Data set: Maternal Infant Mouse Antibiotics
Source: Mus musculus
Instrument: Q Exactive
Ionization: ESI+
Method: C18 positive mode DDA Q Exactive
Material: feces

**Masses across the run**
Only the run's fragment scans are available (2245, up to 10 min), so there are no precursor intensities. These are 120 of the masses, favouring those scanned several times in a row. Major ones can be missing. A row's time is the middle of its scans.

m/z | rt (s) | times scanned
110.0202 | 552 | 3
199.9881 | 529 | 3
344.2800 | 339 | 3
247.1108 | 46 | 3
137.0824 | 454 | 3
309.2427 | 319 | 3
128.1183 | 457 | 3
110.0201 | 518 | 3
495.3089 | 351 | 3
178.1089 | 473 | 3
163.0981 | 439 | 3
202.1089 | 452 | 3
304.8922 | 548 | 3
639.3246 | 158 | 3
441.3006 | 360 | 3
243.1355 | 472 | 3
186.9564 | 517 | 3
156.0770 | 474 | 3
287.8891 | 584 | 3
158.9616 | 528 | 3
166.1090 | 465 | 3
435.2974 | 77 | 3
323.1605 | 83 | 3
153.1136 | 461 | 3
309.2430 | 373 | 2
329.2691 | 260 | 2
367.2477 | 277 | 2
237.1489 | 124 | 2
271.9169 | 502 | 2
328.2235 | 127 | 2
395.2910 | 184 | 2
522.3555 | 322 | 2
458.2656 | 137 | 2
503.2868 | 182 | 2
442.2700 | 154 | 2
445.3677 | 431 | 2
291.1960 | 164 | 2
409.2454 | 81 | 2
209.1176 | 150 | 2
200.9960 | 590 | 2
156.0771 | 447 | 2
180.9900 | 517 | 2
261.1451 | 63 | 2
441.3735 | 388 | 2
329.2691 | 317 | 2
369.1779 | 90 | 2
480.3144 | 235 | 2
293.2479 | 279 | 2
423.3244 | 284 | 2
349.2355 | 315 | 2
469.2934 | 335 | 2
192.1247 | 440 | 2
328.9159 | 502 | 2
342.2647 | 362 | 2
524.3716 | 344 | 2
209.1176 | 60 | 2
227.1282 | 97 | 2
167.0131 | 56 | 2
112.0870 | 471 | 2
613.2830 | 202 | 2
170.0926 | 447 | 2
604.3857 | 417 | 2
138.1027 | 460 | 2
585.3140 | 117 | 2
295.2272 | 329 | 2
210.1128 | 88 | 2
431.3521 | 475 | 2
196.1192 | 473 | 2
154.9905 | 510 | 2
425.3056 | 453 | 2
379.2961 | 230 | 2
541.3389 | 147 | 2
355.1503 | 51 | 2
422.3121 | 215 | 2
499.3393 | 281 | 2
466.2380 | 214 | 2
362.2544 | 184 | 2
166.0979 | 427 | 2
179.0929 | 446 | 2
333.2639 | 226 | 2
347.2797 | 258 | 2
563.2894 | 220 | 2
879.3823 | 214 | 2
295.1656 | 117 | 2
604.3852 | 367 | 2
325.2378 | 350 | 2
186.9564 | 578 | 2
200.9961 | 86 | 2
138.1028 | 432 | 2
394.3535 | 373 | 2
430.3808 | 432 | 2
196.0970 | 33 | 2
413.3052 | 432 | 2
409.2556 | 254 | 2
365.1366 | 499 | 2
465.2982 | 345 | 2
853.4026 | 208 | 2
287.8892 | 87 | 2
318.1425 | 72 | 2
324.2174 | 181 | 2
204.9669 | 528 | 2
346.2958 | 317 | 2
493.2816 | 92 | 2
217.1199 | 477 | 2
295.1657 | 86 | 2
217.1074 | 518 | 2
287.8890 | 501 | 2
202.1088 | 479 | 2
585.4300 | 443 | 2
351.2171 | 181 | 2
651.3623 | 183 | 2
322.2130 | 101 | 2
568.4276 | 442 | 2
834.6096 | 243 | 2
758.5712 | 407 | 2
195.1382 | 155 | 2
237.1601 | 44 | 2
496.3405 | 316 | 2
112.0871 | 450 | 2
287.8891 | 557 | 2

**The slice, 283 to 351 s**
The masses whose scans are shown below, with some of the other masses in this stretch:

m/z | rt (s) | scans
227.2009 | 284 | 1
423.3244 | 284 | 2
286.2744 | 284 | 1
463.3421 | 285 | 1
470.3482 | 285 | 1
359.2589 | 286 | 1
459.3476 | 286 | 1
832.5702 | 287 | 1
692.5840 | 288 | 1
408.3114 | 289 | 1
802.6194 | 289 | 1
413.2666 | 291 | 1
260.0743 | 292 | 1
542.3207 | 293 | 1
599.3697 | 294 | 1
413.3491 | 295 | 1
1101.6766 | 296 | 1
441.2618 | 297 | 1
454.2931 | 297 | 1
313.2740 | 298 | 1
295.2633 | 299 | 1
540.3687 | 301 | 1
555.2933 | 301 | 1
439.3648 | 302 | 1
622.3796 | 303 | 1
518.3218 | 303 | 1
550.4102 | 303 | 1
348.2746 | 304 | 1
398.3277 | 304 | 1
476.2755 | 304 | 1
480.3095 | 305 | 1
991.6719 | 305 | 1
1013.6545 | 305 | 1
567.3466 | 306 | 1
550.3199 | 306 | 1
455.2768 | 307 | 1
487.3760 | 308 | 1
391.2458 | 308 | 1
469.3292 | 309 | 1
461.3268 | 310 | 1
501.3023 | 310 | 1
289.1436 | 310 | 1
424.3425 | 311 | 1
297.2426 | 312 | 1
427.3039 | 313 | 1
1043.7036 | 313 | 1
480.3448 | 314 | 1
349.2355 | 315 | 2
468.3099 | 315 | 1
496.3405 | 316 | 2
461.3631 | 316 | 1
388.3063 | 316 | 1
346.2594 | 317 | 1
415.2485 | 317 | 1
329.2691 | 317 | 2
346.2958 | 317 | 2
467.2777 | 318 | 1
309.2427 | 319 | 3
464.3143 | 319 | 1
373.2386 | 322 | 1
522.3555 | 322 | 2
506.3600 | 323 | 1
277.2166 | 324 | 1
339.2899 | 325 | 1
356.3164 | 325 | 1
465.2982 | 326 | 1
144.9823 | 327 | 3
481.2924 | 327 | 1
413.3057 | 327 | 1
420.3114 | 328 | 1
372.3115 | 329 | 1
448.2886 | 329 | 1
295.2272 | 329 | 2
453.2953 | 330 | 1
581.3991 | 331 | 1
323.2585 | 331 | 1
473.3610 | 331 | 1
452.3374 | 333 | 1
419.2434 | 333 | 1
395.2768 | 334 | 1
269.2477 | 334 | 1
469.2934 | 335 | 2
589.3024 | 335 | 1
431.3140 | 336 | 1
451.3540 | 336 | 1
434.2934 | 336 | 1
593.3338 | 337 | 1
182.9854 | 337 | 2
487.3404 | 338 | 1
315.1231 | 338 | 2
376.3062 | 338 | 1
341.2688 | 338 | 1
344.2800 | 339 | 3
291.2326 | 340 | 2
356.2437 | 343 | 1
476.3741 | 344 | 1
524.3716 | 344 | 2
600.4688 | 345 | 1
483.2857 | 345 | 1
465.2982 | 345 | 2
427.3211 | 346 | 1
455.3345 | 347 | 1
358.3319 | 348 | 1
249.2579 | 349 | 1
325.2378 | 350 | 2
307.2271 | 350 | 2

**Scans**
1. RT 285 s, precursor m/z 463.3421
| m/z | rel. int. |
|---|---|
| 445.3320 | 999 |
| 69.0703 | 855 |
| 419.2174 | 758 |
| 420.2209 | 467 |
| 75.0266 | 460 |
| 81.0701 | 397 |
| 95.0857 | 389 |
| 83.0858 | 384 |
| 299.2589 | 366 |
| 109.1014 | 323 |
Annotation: Tentative composition C28H47O5+. Confidence 0.84.
Annotated peaks:
- m/z 69.0703 C5H9+
- m/z 81.0701 C6H9+
- m/z 83.0858 C6H11+
- m/z 95.0857 C7H11+
- m/z 109.1014 C8H13+
- m/z 299.2589 C18H35O3+
- m/z 445.3320 C28H45O4+

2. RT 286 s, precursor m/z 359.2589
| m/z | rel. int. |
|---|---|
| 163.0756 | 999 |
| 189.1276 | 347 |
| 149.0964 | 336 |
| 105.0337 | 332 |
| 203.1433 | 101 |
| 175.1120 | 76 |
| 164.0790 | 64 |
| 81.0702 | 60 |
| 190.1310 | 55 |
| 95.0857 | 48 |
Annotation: Tentative composition C23H35O3+. Confidence 0.70.
Annotated peaks:
- m/z 81.0702 C6H9+
- m/z 95.0857 C7H11+
- m/z 105.0337 C7H5O+
- m/z 149.0964 C10H13O+
- m/z 163.0756 C10H11O2+
- m/z 175.1120 C12H15O+
- m/z 189.1276 C13H17O+
- m/z 203.1433 C14H19O+

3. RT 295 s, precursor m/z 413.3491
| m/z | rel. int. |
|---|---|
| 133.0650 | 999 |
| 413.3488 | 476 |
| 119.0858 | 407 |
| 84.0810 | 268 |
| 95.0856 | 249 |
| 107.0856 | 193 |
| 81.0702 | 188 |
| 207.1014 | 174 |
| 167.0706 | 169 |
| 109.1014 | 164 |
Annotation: Likely C16:0 N-Acyl Arginine, CCCCCCCCCCCCCCCC(=O)NC(CCCN=C(N)N)C(=O)O or a close isomer (C22H44N4O3, [M+H]+). Confidence 0.74. Class: Carboxylic acids and derivatives. A better scan would help confirm this.
Annotated peaks:
- m/z 81.0702 C6H9+
- m/z 84.0810 C5H10N+
- m/z 95.0856 C7H11+
- m/z 107.0856 C8H11+
- m/z 109.1014 C8H13+
- m/z 119.0858 C9H11+
- m/z 133.0650 C9H9O+
- m/z 167.0706 C9H11O3+
- m/z 207.1014 C12H15O3+
- m/z 413.3488 precursor

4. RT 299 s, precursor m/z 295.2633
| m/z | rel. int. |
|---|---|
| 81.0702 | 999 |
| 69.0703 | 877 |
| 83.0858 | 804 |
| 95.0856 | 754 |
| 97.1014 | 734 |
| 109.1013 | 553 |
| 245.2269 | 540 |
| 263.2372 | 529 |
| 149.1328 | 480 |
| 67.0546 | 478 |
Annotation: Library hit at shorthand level: FA 18:1;O methyl ester | C19H36O3 | [M+H-H2O]+.
Annotated peaks:
- m/z 67.0546 C5H7+
- m/z 69.0703 C5H9+
- m/z 81.0702 C6H9+
- m/z 83.0858 C6H11+
- m/z 95.0856 C7H11+
- m/z 97.1014 C7H13+
- m/z 109.1013 C8H13+
- m/z 149.1328 C11H17+
- m/z 245.2269 C18H29+
- m/z 263.2372 C18H31O+

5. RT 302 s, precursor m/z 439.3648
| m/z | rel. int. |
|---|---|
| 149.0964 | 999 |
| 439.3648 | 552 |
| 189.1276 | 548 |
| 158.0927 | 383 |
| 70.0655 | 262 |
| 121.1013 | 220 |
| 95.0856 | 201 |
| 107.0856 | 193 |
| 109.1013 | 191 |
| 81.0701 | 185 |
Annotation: [M+H]+ of C24H46N4O3. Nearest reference: FA 18:1 amide of arginine; the fit is partial. The chain is known only by its carbons and double bonds. Compound class: N-acyl amide.
Annotated peaks:
- m/z 70.0655 C4H8N+
- m/z 81.0701 C6H9+
- m/z 95.0856 C7H11+
- m/z 107.0856 C8H11+
- m/z 109.1013 C8H13+
- m/z 149.0964 C10H13O+
- m/z 158.0927 C6H12N3O2+
- m/z 189.1276 C13H17O+
- m/z 439.3648 precursor

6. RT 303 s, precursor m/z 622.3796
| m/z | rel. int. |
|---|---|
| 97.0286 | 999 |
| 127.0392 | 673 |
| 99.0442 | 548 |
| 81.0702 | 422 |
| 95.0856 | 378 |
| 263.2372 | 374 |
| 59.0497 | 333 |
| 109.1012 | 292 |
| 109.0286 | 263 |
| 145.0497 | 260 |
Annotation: Likely formula C30H52O12 ([M+NH4]+, ion C30H56NO12+). Confidence 0.96.
Structure candidates for C30H52O12 [M+NH4]+, most likely first:
- CCCCCC=CCC=CCCCCCCCC(=O)OCC1(OC2OC(CO)C(O)C(O)C2O)OC(CO)C(O)C1O 6%
- CCCCCC=CCC=CCCCCCCCC(=O)OCC1OC(OC2(CO)OC(CO)C(O)C2O)C(O)C(O)C1O 6%
- CCCCCC=CCC=CCCCCCCCC(=O)OCC1OC(CO)(OC2OC(CO)C(O)C(O)C2O)C(O)C1O 3%
- CCCCCC=CCC=CCCCCCCCC(=O)OCC1OC(OC2OC(CO)C(O)C(O)C2O)C(O)C(O)C1O 3%
- none of these 82%
Annotated peaks:
- m/z 59.0497 C3H7O+
- m/z 81.0702 C6H9+
- m/z 95.0856 C7H11+
- m/z 97.0286 C5H5O2+
- m/z 99.0442 C5H7O2+
- m/z 109.0286 C6H5O2+
- m/z 109.1012 C8H13+
- m/z 127.0392 C6H7O3+
- m/z 145.0497 C6H9O4+
- m/z 263.2372 C18H31O+

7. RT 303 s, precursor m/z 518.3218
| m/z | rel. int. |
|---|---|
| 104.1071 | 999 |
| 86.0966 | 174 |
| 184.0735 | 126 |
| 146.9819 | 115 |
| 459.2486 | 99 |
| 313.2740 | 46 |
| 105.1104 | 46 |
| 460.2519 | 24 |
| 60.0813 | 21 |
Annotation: [M+Na]+ of LPC 16:0, C24H50NO7P; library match, given at the level the spectrum supports. The spectrum gives chain length, not branching or attachment site. Compound class: lysophosphatidylcholine.
Annotated peaks:
- m/z 60.0813 C3H10N+
- m/z 86.0966 C5H12N+
- m/z 104.1071 C5H14NO+
- m/z 146.9819 C2H5NaO4P+
- m/z 313.2740 C19H37O3+
- m/z 459.2486 C21H41NaO7P+

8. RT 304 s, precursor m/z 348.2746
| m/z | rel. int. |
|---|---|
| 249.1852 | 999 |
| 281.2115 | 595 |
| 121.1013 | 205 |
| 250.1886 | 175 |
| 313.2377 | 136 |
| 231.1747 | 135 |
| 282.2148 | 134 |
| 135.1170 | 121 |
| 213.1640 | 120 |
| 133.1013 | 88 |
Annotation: Likely formula C18H34O5 ([M+NH4]+, ion C18H38NO5+). Confidence 0.96. Class: Fatty Acyls.
Structure candidates for C18H34O5 [M+NH4]+, most likely first:
- COC(=O)CCCCCCCC(O)CCCCCCC(=O)OC (in silico) 11%
- COC(=O)CCCCCCCCC(O)CCCCCC(=O)OC (in silico) 3%
- none of these 86%
Annotated peaks:
- m/z 133.1013 C10H13+
- m/z 135.1170 C10H15+
- m/z 231.1747 C16H23O+
- m/z 249.1852 C16H25O2+
- m/z 281.2115 C17H29O3+
- m/z 313.2377 C18H33O4+

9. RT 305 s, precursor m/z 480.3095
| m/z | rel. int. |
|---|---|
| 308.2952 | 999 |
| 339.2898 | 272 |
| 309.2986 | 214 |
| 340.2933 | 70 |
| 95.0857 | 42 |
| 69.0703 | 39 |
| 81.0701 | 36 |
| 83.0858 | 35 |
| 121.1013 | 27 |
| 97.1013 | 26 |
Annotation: [M+H]+ of LPE 18:1, C23H46NO7P. Confidence 0.91.
Annotated peaks:
- m/z 95.0857 C7H11+
- m/z 308.2952 C20H38NO+
- m/z 339.2898 C21H39O3+

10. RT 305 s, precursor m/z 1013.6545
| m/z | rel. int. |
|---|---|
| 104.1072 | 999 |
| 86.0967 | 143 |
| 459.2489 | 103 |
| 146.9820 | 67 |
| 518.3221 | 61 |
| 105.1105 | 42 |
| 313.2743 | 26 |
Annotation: Appears at about the same time as scan 7, and together they fit one molecule, C24H50NO7P, as [M+Na]+ there and [2M+Na]+ here. So this ion is probably C48H100N2NaO14P2+.
Annotated peaks:
- m/z 86.0967 C5H12N+
- m/z 104.1072 C5H14NO+
- m/z 146.9820 C2H5NaO4P+
- m/z 518.3221 C24H50NNaO7P+

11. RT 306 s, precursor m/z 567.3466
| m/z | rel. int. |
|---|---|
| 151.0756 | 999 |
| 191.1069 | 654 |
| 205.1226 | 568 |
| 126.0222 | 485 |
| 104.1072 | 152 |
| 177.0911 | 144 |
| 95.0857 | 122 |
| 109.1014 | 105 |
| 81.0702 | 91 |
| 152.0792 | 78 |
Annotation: Composition C30H51N2O6S+; not identified further. This ion alone may not settle the call. Confidence 0.95.
Annotated peaks:
- m/z 81.0702 C6H9+
- m/z 95.0857 C7H11+
- m/z 104.1072 C5H14NO+
- m/z 109.1014 C8H13+
- m/z 126.0222 C2H8NO3S+
- m/z 151.0756 C9H11O2+
- m/z 177.0911 C11H13O2+
- m/z 191.1069 C12H15O2+
- m/z 205.1226 C13H17O2+

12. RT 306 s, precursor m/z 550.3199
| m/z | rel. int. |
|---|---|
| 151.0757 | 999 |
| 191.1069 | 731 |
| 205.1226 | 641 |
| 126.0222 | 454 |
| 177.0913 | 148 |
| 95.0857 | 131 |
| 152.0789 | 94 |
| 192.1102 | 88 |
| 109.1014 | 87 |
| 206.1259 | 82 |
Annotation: Composition C30H48NO6S+; not identified further. Confidence 0.99.
Annotated peaks:
- m/z 95.0857 C7H11+
- m/z 109.1014 C8H13+
- m/z 126.0222 C2H8NO3S+
- m/z 151.0757 C9H11O2+
- m/z 177.0913 C11H13O2+
- m/z 191.1069 C12H15O2+
- m/z 205.1226 C13H17O2+

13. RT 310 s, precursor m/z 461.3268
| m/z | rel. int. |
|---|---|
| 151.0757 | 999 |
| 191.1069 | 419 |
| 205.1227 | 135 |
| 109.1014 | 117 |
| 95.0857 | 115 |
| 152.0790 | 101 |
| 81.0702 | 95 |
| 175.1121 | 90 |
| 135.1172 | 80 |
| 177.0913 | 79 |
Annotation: Composition C28H45O5+; not identified further. Confidence 0.98. Class: Prenol lipids.
Annotated peaks:
- m/z 81.0702 C6H9+
- m/z 95.0857 C7H11+
- m/z 109.1014 C8H13+
- m/z 135.1172 C10H15+
- m/z 151.0757 C9H11O2+
- m/z 175.1121 C12H15O+
- m/z 177.0913 C11H13O2+
- m/z 191.1069 C12H15O2+
- m/z 205.1227 C13H17O2+

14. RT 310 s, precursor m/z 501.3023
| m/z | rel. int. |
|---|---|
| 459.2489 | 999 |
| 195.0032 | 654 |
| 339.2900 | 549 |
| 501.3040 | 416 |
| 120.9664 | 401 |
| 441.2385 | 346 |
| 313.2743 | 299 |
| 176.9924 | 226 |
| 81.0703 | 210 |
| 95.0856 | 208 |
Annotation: By mass alone: 95.0856 C7H11+, 81.0703 C6H9+.

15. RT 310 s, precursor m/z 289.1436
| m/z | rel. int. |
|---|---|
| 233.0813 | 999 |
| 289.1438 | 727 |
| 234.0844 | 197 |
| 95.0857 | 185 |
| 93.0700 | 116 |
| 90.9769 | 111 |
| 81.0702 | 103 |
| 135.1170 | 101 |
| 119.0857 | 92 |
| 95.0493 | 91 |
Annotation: Likely formula C17H20O4 ([M+H]+, ion C17H21O4+). Confidence 0.92.
Annotated peaks:
- m/z 81.0702 C6H9+
- m/z 93.0700 C7H9+
- m/z 95.0493 C6H7O+
- m/z 95.0857 C7H11+
- m/z 119.0857 C9H11+
- m/z 135.1170 C10H15+
- m/z 233.0813 C13H13O4+
- m/z 289.1438 precursor

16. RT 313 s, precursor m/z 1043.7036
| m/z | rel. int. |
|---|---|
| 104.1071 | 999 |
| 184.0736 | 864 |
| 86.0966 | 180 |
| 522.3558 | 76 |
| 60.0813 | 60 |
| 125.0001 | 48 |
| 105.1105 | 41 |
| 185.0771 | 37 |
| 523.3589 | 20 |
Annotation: Composition C52H105N2O14P2+; not identified further. Confidence 0.99. Class: Glycerophospholipids.
Annotated peaks:
- m/z 60.0813 C3H10N+
- m/z 86.0966 C5H12N+
- m/z 104.1071 C5H14NO+
- m/z 125.0001 C2H6O4P+
- m/z 184.0736 C5H15NO4P+

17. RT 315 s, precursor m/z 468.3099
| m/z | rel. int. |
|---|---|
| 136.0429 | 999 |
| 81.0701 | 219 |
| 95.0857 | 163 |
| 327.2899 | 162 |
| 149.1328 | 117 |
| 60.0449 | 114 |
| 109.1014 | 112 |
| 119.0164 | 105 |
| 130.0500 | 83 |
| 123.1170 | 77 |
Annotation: Tentative composition C22H47NO7P+. Confidence 0.51.
Annotated peaks:
- m/z 60.0449 C2H6NO+
- m/z 81.0701 C6H9+
- m/z 95.0857 C7H11+
- m/z 109.1014 C8H13+
- m/z 123.1170 C9H15+
- m/z 130.0500 C5H8NO3+
- m/z 149.1328 C11H17+
- m/z 327.2899 C20H39O3+

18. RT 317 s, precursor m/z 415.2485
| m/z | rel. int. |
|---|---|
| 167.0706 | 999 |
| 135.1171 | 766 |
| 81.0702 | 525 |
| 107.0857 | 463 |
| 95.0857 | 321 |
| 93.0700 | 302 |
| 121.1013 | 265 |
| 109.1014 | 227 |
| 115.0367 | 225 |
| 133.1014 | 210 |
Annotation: Composition C25H35O5+; not identified further. Confidence 0.98. Class: Prenol lipids.
Annotated peaks:
- m/z 81.0702 C6H9+
- m/z 93.0700 C7H9+
- m/z 95.0857 C7H11+
- m/z 107.0857 C8H11+
- m/z 109.1014 C8H13+
- m/z 133.1014 C10H13+
- m/z 135.1171 C10H15+
- m/z 167.0706 C9H11O3+

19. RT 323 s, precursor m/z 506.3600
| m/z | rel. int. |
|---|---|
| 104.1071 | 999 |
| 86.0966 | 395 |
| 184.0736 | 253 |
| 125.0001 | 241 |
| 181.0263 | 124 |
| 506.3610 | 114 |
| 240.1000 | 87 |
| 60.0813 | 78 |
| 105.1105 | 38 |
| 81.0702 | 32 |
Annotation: Likely formula C26H52NO6P ([M+H]+, ion C26H53NO6P+). Confidence 0.93.
Annotated peaks:
- m/z 60.0813 C3H10N+
- m/z 86.0966 C5H12N+
- m/z 104.1071 C5H14NO+
- m/z 125.0001 C2H6O4P+
- m/z 181.0263 C5H10O5P+
- m/z 184.0736 C5H15NO4P+
- m/z 240.1000 C8H19NO5P+
- m/z 506.3610 precursor

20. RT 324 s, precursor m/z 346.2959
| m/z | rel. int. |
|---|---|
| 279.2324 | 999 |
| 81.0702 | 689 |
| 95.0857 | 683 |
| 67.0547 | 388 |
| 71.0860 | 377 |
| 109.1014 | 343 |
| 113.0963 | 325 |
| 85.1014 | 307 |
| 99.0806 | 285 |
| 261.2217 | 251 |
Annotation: A weak lead: FA 19:1;O2, C19H36O4, [M+NH4]+. Confidence 0.68.
Annotated peaks:
- m/z 67.0547 C5H7+
- m/z 71.0860 C5H11+
- m/z 81.0702 C6H9+
- m/z 85.1014 C6H13+
- m/z 95.0857 C7H11+
- m/z 99.0806 C6H11O+
- m/z 109.1014 C8H13+
- m/z 113.0963 C7H13O+
- m/z 261.2217 C18H29O+
- m/z 279.2324 C18H31O2+

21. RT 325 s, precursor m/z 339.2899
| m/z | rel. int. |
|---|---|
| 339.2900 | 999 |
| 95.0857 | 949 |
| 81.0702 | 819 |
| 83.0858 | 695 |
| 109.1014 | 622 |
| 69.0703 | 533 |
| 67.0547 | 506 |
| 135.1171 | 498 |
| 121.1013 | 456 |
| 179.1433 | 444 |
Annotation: Composition C21H39O3+; not identified further. Confidence 1.00.
Annotated peaks:
- m/z 67.0547 C5H7+
- m/z 69.0703 C5H9+
- m/z 81.0702 C6H9+
- m/z 83.0858 C6H11+
- m/z 95.0857 C7H11+
- m/z 109.1014 C8H13+
- m/z 135.1171 C10H15+
- m/z 179.1433 C12H19O+
- m/z 339.2900 precursor

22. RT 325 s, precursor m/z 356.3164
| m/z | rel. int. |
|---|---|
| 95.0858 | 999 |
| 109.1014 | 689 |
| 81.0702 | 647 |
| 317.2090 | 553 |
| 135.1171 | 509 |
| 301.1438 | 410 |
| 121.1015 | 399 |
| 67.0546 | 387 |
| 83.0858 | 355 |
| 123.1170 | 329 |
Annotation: Composition C21H42NO3+; not identified further. Confidence 1.00.
Annotated peaks:
- m/z 67.0546 C5H7+
- m/z 81.0702 C6H9+
- m/z 83.0858 C6H11+
- m/z 95.0858 C7H11+
- m/z 109.1014 C8H13+
- m/z 123.1170 C9H15+
- m/z 135.1171 C10H15+

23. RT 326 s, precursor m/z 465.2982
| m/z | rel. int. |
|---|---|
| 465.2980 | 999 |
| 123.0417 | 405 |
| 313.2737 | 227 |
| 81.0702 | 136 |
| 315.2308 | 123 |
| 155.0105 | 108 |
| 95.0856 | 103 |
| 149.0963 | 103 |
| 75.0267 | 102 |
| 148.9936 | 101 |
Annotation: Likely formula C28H42O4 ([M+Na]+, ion C28H42NaO4+). A better scan would help confirm this. Confidence 0.88.
Annotated peaks:
- m/z 81.0702 C6H9+
- m/z 95.0856 C7H11+
- m/z 123.0417 C5H8NaO2+
- m/z 149.0963 C10H13O+
- m/z 313.2737 C19H37O3+
- m/z 315.2308 C19H32NaO2+
- m/z 465.2980 precursor

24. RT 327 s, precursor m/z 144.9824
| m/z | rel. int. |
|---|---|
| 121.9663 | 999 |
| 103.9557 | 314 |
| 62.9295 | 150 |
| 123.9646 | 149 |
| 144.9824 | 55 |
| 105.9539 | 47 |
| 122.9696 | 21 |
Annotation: Likely inorganic or metal-containing ion. Confidence 0.80.

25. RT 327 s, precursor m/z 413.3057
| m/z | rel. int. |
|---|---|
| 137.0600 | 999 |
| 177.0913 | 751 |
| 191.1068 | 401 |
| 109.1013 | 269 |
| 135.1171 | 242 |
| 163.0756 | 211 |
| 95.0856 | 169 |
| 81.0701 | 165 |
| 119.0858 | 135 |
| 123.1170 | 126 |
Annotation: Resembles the [M+H]+ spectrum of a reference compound (CC(C)=CCCC(C)=CCCC(C)=CCC=C(C)CCc1cc(O)cc(O)c1O, m/z 399.2894); the precursor differs by +CH2. Likely C27H40O3, observed as [M+H]+. The scaffold is a hypothesis.
Annotated peaks:
- m/z 81.0701 C6H9+
- m/z 95.0856 C7H11+
- m/z 109.1013 C8H13+
- m/z 119.0858 C9H11+
- m/z 123.1170 C9H15+
- m/z 135.1171 C10H15+
- m/z 137.0600 C8H9O2+
- m/z 163.0756 C10H11O2+
- m/z 177.0913 C11H13O2+
- m/z 191.1068 C12H15O2+

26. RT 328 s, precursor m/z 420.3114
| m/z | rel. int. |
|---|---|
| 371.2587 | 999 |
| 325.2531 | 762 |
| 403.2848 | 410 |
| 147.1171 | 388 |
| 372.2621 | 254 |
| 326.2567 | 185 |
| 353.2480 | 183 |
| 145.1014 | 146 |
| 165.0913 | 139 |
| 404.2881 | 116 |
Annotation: Likely formula C25H38O4 ([M+NH4]+, ion C25H42NO4+). Confidence 0.97.
Structure candidates for C25H38O4 [M+NH4]+, most likely first:
- COC(=O)CCC(C)C1CCC2C3CCC4CC(=O)CCC4(C)C3CC(=O)C12C 32%
- COC(=O)CCC(C)C1CCC2C3CCC4CC5CCC4(C)C3(O5)C(=O)CC12C 5%
- COC(=O)CCC(C)C1CCC2C3C(=O)CC4CCCCC4(C)C3CC(=O)C12C 4%
- COC(=O)CCC(C)C1CCC2C3C(=O)CC4CCCCC4(C)C3C(=O)CC12C 3%
- 5beta-Cholanic acid 3,7-dione methyl ester, COC(=O)CCC(C)C1CCC2C3C(=O)CC4CC(=O)CCC4(C)C3CCC12C 3%
- none of these 53%
Annotated peaks:
- m/z 145.1014 C11H13+
- m/z 147.1171 C11H15+
- m/z 165.0913 C10H13O2+
- m/z 325.2531 C23H33O+
- m/z 353.2480 C24H33O2+
- m/z 371.2587 C24H35O3+
- m/z 403.2848 C25H39O4+

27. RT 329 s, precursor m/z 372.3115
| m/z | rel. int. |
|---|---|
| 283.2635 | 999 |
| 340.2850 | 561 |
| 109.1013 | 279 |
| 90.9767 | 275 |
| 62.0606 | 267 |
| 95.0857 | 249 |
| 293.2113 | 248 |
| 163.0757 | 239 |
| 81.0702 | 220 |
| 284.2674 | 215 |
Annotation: Composition C21H42NO4+; not identified further. Confidence 0.98.
Annotated peaks:
- m/z 62.0606 C2H8NO+
- m/z 81.0702 C6H9+
- m/z 95.0857 C7H11+
- m/z 109.1013 C8H13+
- m/z 163.0757 C10H11O2+
- m/z 283.2635 C18H35O2+
- m/z 340.2850 C20H38NO3+

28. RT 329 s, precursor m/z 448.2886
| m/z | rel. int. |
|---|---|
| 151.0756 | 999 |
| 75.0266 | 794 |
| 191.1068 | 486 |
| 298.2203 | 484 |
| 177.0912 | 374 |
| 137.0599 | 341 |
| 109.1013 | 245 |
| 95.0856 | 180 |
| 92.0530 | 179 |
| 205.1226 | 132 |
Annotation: Likely formula C26H41NO3S ([M+H]+, ion C26H42NO3S+). Confidence 0.90.
Structure candidates for C26H41NO3S [M+H]+, most likely first:
- CSCCNC(=O)C(C)CCCC(C)=CCCC1(C)CCc2cc(O)c(C)c(C)c2O1 (in silico) 16%
- none of these 84%
Annotated peaks:
- m/z 75.0266 C3H7S+
- m/z 92.0530 C3H10NS+
- m/z 95.0856 C7H11+
- m/z 109.1013 C8H13+
- m/z 137.0599 C8H9O2+
- m/z 151.0756 C9H11O2+
- m/z 177.0912 C11H13O2+
- m/z 191.1068 C12H15O2+
- m/z 205.1226 C13H17O2+
- m/z 298.2203 C17H32NOS+

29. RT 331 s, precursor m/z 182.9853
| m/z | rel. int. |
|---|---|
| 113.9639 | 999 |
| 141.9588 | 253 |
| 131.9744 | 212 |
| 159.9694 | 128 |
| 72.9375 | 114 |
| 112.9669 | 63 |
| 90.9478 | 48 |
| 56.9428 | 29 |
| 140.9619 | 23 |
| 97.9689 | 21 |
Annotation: Likely inorganic or metal-containing ion. Confidence 0.80.

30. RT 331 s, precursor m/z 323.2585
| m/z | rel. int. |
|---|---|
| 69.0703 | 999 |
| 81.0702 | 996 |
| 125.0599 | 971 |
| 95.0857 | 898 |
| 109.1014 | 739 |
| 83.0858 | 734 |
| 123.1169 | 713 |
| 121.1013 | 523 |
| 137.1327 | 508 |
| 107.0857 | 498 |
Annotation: Composition C20H35O3+; not identified further. Confidence 1.00.
Annotated peaks:
- m/z 69.0703 C5H9+
- m/z 81.0702 C6H9+
- m/z 83.0858 C6H11+
- m/z 95.0857 C7H11+
- m/z 107.0857 C8H11+
- m/z 109.1014 C8H13+
- m/z 123.1169 C9H15+
- m/z 125.0599 C7H9O2+
- m/z 137.1327 C10H17+

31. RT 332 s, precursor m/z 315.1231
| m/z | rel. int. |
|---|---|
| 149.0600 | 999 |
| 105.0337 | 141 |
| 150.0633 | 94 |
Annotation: [M+H]+ of C18H18O5, probably Diethylene glycol dibenzoate, O=C(OCCOCCOC(=O)c1ccccc1)c1ccccc1. Confidence 0.84.
Structure candidates for C18H18O5 [M+H]+, most likely first:
- Diethylene glycol dibenzoate, O=C(OCCOCCOC(=O)c1ccccc1)c1ccccc1 84%
- none of these 16%
Annotated peaks:
- m/z 105.0337 C7H5O+ benzoyl
- m/z 149.0600 C9H9O2+ (piece *CCOC(=O)c1ccccc1)

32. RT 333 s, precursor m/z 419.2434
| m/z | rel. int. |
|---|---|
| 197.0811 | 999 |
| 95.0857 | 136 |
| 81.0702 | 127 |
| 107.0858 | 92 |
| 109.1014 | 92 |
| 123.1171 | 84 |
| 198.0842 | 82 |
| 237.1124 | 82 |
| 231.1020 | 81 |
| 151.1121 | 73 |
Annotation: Composition C24H35O6+; not identified further. Confidence 1.00.
Annotated peaks:
- m/z 81.0702 C6H9+
- m/z 95.0857 C7H11+
- m/z 107.0858 C8H11+
- m/z 109.1014 C8H13+
- m/z 123.1171 C9H15+
- m/z 151.1121 C10H15O+
- m/z 197.0811 C10H13O4+
- m/z 231.1020 C14H15O3+
- m/z 237.1124 C13H17O4+

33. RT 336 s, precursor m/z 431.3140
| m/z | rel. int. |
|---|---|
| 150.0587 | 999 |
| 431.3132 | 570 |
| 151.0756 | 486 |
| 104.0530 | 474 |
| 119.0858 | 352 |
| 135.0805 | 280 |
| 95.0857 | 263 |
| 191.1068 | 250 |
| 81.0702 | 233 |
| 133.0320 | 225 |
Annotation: Tentative composition C25H44NaO4+. This ion alone may not settle the call. Confidence 0.80.
Annotated peaks:
- m/z 81.0702 C6H9+
- m/z 95.0857 C7H11+
- m/z 119.0858 C9H11+
- m/z 135.0805 C9H11O+
- m/z 151.0756 C9H11O2+
- m/z 191.1068 C12H15O2+
- m/z 431.3132 precursor

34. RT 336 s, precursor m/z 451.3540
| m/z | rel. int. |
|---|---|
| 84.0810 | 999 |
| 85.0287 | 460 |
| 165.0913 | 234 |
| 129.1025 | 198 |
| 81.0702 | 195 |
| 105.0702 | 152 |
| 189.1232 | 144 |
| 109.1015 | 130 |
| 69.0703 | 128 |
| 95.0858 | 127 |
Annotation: Tentative composition C26H47N2O4+. Confidence 0.51.
Annotated peaks:
- m/z 69.0703 C5H9+
- m/z 81.0702 C6H9+
- m/z 84.0810 C5H10N+
- m/z 85.0287 C4H5O2+
- m/z 95.0858 C7H11+
- m/z 105.0702 C8H9+
- m/z 109.1015 C8H13+
- m/z 129.1025 C6H13N2O+
- m/z 165.0913 C10H13O2+
- m/z 189.1232 C8H17N2O3+

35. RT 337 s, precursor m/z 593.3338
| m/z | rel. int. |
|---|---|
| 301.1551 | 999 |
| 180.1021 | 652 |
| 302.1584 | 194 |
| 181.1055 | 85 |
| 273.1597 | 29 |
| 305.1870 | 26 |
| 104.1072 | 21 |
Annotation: Composition C33H45N4O6+; not identified further. Confidence 1.00. Class: Tetrapyrroles and derivatives.
Annotated peaks:
- m/z 180.1021 C10H14NO2+
- m/z 301.1551 C17H21N2O3+

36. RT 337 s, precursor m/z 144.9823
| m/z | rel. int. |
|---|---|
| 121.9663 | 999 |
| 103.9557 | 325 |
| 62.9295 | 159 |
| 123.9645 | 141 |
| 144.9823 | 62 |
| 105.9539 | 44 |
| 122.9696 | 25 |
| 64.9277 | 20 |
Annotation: Likely inorganic or metal-containing ion. Confidence 0.80.

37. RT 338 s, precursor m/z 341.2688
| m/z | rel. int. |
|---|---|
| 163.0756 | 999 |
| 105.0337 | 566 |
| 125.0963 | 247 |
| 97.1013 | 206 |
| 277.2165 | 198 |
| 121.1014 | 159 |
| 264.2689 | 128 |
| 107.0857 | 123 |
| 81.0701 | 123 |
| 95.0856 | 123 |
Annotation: Composition C20H37O4+; not identified further. Confidence 0.97.
Annotated peaks:
- m/z 81.0701 C6H9+
- m/z 95.0856 C7H11+
- m/z 97.1013 C7H13+
- m/z 105.0337 C7H5O+
- m/z 107.0857 C8H11+
- m/z 125.0963 C8H13O+
- m/z 163.0756 C10H11O2+
- m/z 277.2165 C18H29O2+

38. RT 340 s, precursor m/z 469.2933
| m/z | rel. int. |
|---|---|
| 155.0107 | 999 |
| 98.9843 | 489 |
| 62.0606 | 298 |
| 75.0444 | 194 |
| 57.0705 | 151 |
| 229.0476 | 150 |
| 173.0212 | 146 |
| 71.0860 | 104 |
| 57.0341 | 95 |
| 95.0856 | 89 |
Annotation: A weak lead: LPG O-16:1, C22H45O8P, [M+H]+. Confidence 0.56.
Annotated peaks:
- m/z 57.0341 C3H5O+
- m/z 57.0705 C4H9+
- m/z 71.0860 C5H11+
- m/z 75.0444 C3H7O2+
- m/z 95.0856 C7H11+
- m/z 98.9843 H4O4P+
- m/z 155.0107 C3H8O5P+
- m/z 173.0212 C3H10O6P+
- m/z 229.0476 C6H14O7P+

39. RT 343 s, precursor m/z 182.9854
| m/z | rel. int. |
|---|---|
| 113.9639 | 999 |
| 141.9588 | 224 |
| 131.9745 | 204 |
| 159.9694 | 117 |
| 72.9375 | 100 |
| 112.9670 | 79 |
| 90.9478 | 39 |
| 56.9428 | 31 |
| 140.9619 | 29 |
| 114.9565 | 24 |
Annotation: Likely inorganic or metal-containing ion. Confidence 0.80.

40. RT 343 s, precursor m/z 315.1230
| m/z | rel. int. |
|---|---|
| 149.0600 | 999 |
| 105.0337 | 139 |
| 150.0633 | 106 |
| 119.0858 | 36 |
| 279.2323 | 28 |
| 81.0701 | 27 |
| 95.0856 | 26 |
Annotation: [M+H]+ of C18H18O5, probably Diethylene glycol dibenzoate, O=C(OCCOCCOC(=O)c1ccccc1)c1ccccc1. Confidence 0.84.
Structure candidates for C18H18O5 [M+H]+, most likely first:
- Diethylene glycol dibenzoate, O=C(OCCOCCOC(=O)c1ccccc1)c1ccccc1 84%
- none of these 16%
Annotated peaks:
- m/z 105.0337 C7H5O+ benzoyl
- m/z 149.0600 C9H9O2+ (piece *CCOC(=O)c1ccccc1)

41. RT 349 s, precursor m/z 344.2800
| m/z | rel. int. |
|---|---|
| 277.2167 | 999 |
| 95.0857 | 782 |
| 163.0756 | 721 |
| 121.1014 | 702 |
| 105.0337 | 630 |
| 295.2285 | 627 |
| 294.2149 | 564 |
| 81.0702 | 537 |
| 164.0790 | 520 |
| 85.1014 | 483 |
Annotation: Likely formula C19H34O4 ([M+NH4]+, ion C19H38NO4+). Confidence 0.89.
Annotated peaks:
- m/z 81.0702 C6H9+
- m/z 85.1014 C6H13+
- m/z 95.0857 C7H11+
- m/z 105.0337 C7H5O+
- m/z 163.0756 C10H11O2+
- m/z 277.2167 C18H29O2+

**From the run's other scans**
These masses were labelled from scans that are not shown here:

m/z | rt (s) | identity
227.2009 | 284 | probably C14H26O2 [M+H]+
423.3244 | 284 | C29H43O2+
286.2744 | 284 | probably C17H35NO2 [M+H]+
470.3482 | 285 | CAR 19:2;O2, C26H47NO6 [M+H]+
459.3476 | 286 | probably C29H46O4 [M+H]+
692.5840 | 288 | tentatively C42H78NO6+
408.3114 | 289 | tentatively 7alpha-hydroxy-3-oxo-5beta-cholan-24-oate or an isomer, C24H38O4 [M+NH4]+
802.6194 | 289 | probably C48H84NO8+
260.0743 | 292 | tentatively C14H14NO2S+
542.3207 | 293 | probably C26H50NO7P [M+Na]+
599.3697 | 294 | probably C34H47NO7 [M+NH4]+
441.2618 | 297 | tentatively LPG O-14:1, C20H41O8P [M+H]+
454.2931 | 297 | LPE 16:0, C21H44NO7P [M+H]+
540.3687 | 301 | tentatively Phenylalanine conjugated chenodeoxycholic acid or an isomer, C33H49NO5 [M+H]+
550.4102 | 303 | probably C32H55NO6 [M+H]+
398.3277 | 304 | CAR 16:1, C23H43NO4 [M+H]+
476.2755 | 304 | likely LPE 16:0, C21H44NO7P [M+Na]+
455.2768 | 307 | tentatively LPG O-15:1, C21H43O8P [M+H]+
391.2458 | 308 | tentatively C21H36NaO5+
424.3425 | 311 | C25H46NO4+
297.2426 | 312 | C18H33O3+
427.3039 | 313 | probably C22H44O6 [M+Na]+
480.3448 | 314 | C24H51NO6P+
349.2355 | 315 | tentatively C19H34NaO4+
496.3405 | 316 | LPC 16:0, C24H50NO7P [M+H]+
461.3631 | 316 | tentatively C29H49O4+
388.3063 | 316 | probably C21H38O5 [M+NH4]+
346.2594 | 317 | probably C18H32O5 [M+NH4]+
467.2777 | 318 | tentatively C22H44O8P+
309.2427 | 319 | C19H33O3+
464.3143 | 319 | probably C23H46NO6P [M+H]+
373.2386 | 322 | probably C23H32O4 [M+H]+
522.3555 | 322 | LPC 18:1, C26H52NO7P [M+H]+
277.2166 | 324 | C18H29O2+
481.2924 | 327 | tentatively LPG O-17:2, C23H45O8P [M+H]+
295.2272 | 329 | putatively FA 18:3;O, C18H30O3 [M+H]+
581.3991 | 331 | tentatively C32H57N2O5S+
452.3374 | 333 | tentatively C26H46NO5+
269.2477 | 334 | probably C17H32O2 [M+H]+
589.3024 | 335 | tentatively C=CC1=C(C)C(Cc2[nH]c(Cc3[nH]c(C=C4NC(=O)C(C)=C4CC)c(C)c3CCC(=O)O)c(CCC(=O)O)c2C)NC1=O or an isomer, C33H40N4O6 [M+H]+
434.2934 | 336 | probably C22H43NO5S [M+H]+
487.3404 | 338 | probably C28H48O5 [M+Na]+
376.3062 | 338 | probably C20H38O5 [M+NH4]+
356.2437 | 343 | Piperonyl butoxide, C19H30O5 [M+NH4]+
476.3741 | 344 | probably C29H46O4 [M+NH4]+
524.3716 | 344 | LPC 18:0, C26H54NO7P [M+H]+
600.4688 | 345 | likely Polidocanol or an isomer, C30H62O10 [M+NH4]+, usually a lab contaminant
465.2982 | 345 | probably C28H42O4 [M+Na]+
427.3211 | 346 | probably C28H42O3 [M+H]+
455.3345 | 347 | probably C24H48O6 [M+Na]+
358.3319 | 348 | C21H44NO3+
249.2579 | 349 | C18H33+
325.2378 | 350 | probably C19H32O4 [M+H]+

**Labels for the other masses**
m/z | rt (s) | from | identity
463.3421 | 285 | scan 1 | tentatively C28H47O5+
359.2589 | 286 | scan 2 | tentatively C23H35O3+
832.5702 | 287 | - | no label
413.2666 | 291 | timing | probably [M+Na]+ of the molecule that gives 408.3114 (tentatively 7alpha-hydroxy-3-oxo-5beta-cholan-24-oate or an isomer)
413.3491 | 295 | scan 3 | likely C16:0 N-Acyl Arginine or an isomer, C22H44N4O3 [M+H]+
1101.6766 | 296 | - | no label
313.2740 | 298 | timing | probably [M+H]+ of the molecule that gives 295.2633 (putatively FA 18:1;O methyl ester)
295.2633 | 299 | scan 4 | putatively FA 18:1;O methyl ester, C19H36O3 [M+H-H2O]+
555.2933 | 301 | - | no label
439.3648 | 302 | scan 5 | tentatively FA 18:1 amide of arginine or an isomer, C24H46N4O3 [M+H]+
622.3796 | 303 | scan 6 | probably C30H52O12 [M+NH4]+
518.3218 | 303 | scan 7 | putatively LPC 16:0, C24H50NO7P [M+Na]+
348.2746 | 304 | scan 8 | probably C18H34O5 [M+NH4]+
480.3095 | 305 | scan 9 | LPE 18:1, C23H46NO7P [M+H]+
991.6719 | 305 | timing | probably [2M+H]+ of the molecule that gives 518.3218 (putatively LPC 16:0)
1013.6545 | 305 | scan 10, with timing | probably [2M+Na]+ of the molecule that gives 518.3218 (putatively LPC 16:0)
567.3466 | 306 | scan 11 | probably C30H51N2O6S+
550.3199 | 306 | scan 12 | C30H48NO6S+
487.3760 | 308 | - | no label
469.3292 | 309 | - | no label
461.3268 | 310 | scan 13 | C28H45O5+
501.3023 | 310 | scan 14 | no label
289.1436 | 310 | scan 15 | probably C17H20O4 [M+H]+
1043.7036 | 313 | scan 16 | C52H105N2O14P2+
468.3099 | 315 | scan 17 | tentatively C22H47NO7P+
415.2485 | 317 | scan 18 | C25H35O5+
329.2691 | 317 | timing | probably [M+H]+ of the molecule that gives 346.2958 (tentatively FA 19:1;O2)
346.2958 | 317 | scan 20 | tentatively FA 19:1;O2, C19H36O4 [M+NH4]+
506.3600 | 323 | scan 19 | probably C26H52NO6P [M+H]+
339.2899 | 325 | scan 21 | C21H39O3+
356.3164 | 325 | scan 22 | C21H42NO3+
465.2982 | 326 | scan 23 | probably C28H42O4 [M+Na]+
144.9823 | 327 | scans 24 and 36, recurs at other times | probably an inorganic or metal-containing ion (perhaps background, or a peak's tail)
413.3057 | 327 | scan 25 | probably C27H40O3 [M+H]+
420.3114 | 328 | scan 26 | probably C25H38O4 [M+NH4]+
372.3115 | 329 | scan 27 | C21H42NO4+
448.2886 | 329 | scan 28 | probably C26H41NO3S [M+H]+
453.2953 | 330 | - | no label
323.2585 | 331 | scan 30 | C20H35O3+
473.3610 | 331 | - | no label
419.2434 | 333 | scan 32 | C24H35O6+
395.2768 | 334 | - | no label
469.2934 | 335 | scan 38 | tentatively LPG O-16:1, C22H45O8P [M+H]+
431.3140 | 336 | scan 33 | tentatively C25H44NaO4+
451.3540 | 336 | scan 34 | tentatively C26H47N2O4+
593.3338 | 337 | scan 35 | C33H45N4O6+
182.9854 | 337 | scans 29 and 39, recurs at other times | probably an inorganic or metal-containing ion (perhaps background, or a peak's tail)
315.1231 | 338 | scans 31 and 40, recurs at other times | likely Diethylene glycol dibenzoate, C18H18O5 [M+H]+, usually a lab contaminant (perhaps background, or a peak's tail)
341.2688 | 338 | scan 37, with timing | probably [M+H-H2O]+ of the molecule that gives 376.3062 (C20H38O5)
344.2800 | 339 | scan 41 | probably C19H34O4 [M+NH4]+
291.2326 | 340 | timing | probably [M+H-2H2O]+ of the molecule that gives 344.2800 (C19H34O4)
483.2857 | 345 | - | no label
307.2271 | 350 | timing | probably [M+H-H2O]+ of the molecule that gives 325.2378 (C19H32O4)

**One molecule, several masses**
- At 289 s, 2 masses probably come from one molecule, tentatively 7alpha-hydroxy-3-oxo-5beta-cholan-24-oate or an isomer (C24H38O4): 408.3114 [M+NH4]+ and 413.2666 [M+Na]+.
- At 299 s, 2 masses probably come from one molecule, putatively FA 18:1;O methyl ester (C19H36O3): 295.2633 [M+H-H2O]+ and 313.2740 [M+H]+.
- At 303 s, 3 masses probably come from one molecule, putatively LPC 16:0 (C24H50NO7P): 518.3218 [M+Na]+, 991.6719 [2M+H]+ and 1013.6545 [2M+Na]+.
- At 317 s, 2 masses probably come from one molecule, tentatively FA 19:1;O2 (C19H36O4): 346.2958 [M+NH4]+ and 329.2691 [M+H]+.
- At 338 s, 2 masses probably come from one molecule, C20H38O5: 376.3062 [M+NH4]+ and 341.2688 [M+H-H2O]+.
- At 339 s, 2 masses probably come from one molecule, C19H34O4: 344.2800 [M+NH4]+ and 291.2326 [M+H-2H2O]+.
- At 350 s, 2 masses probably come from one molecule, C19H32O4: 325.2378 [M+H]+ and 307.2271 [M+H-H2O]+.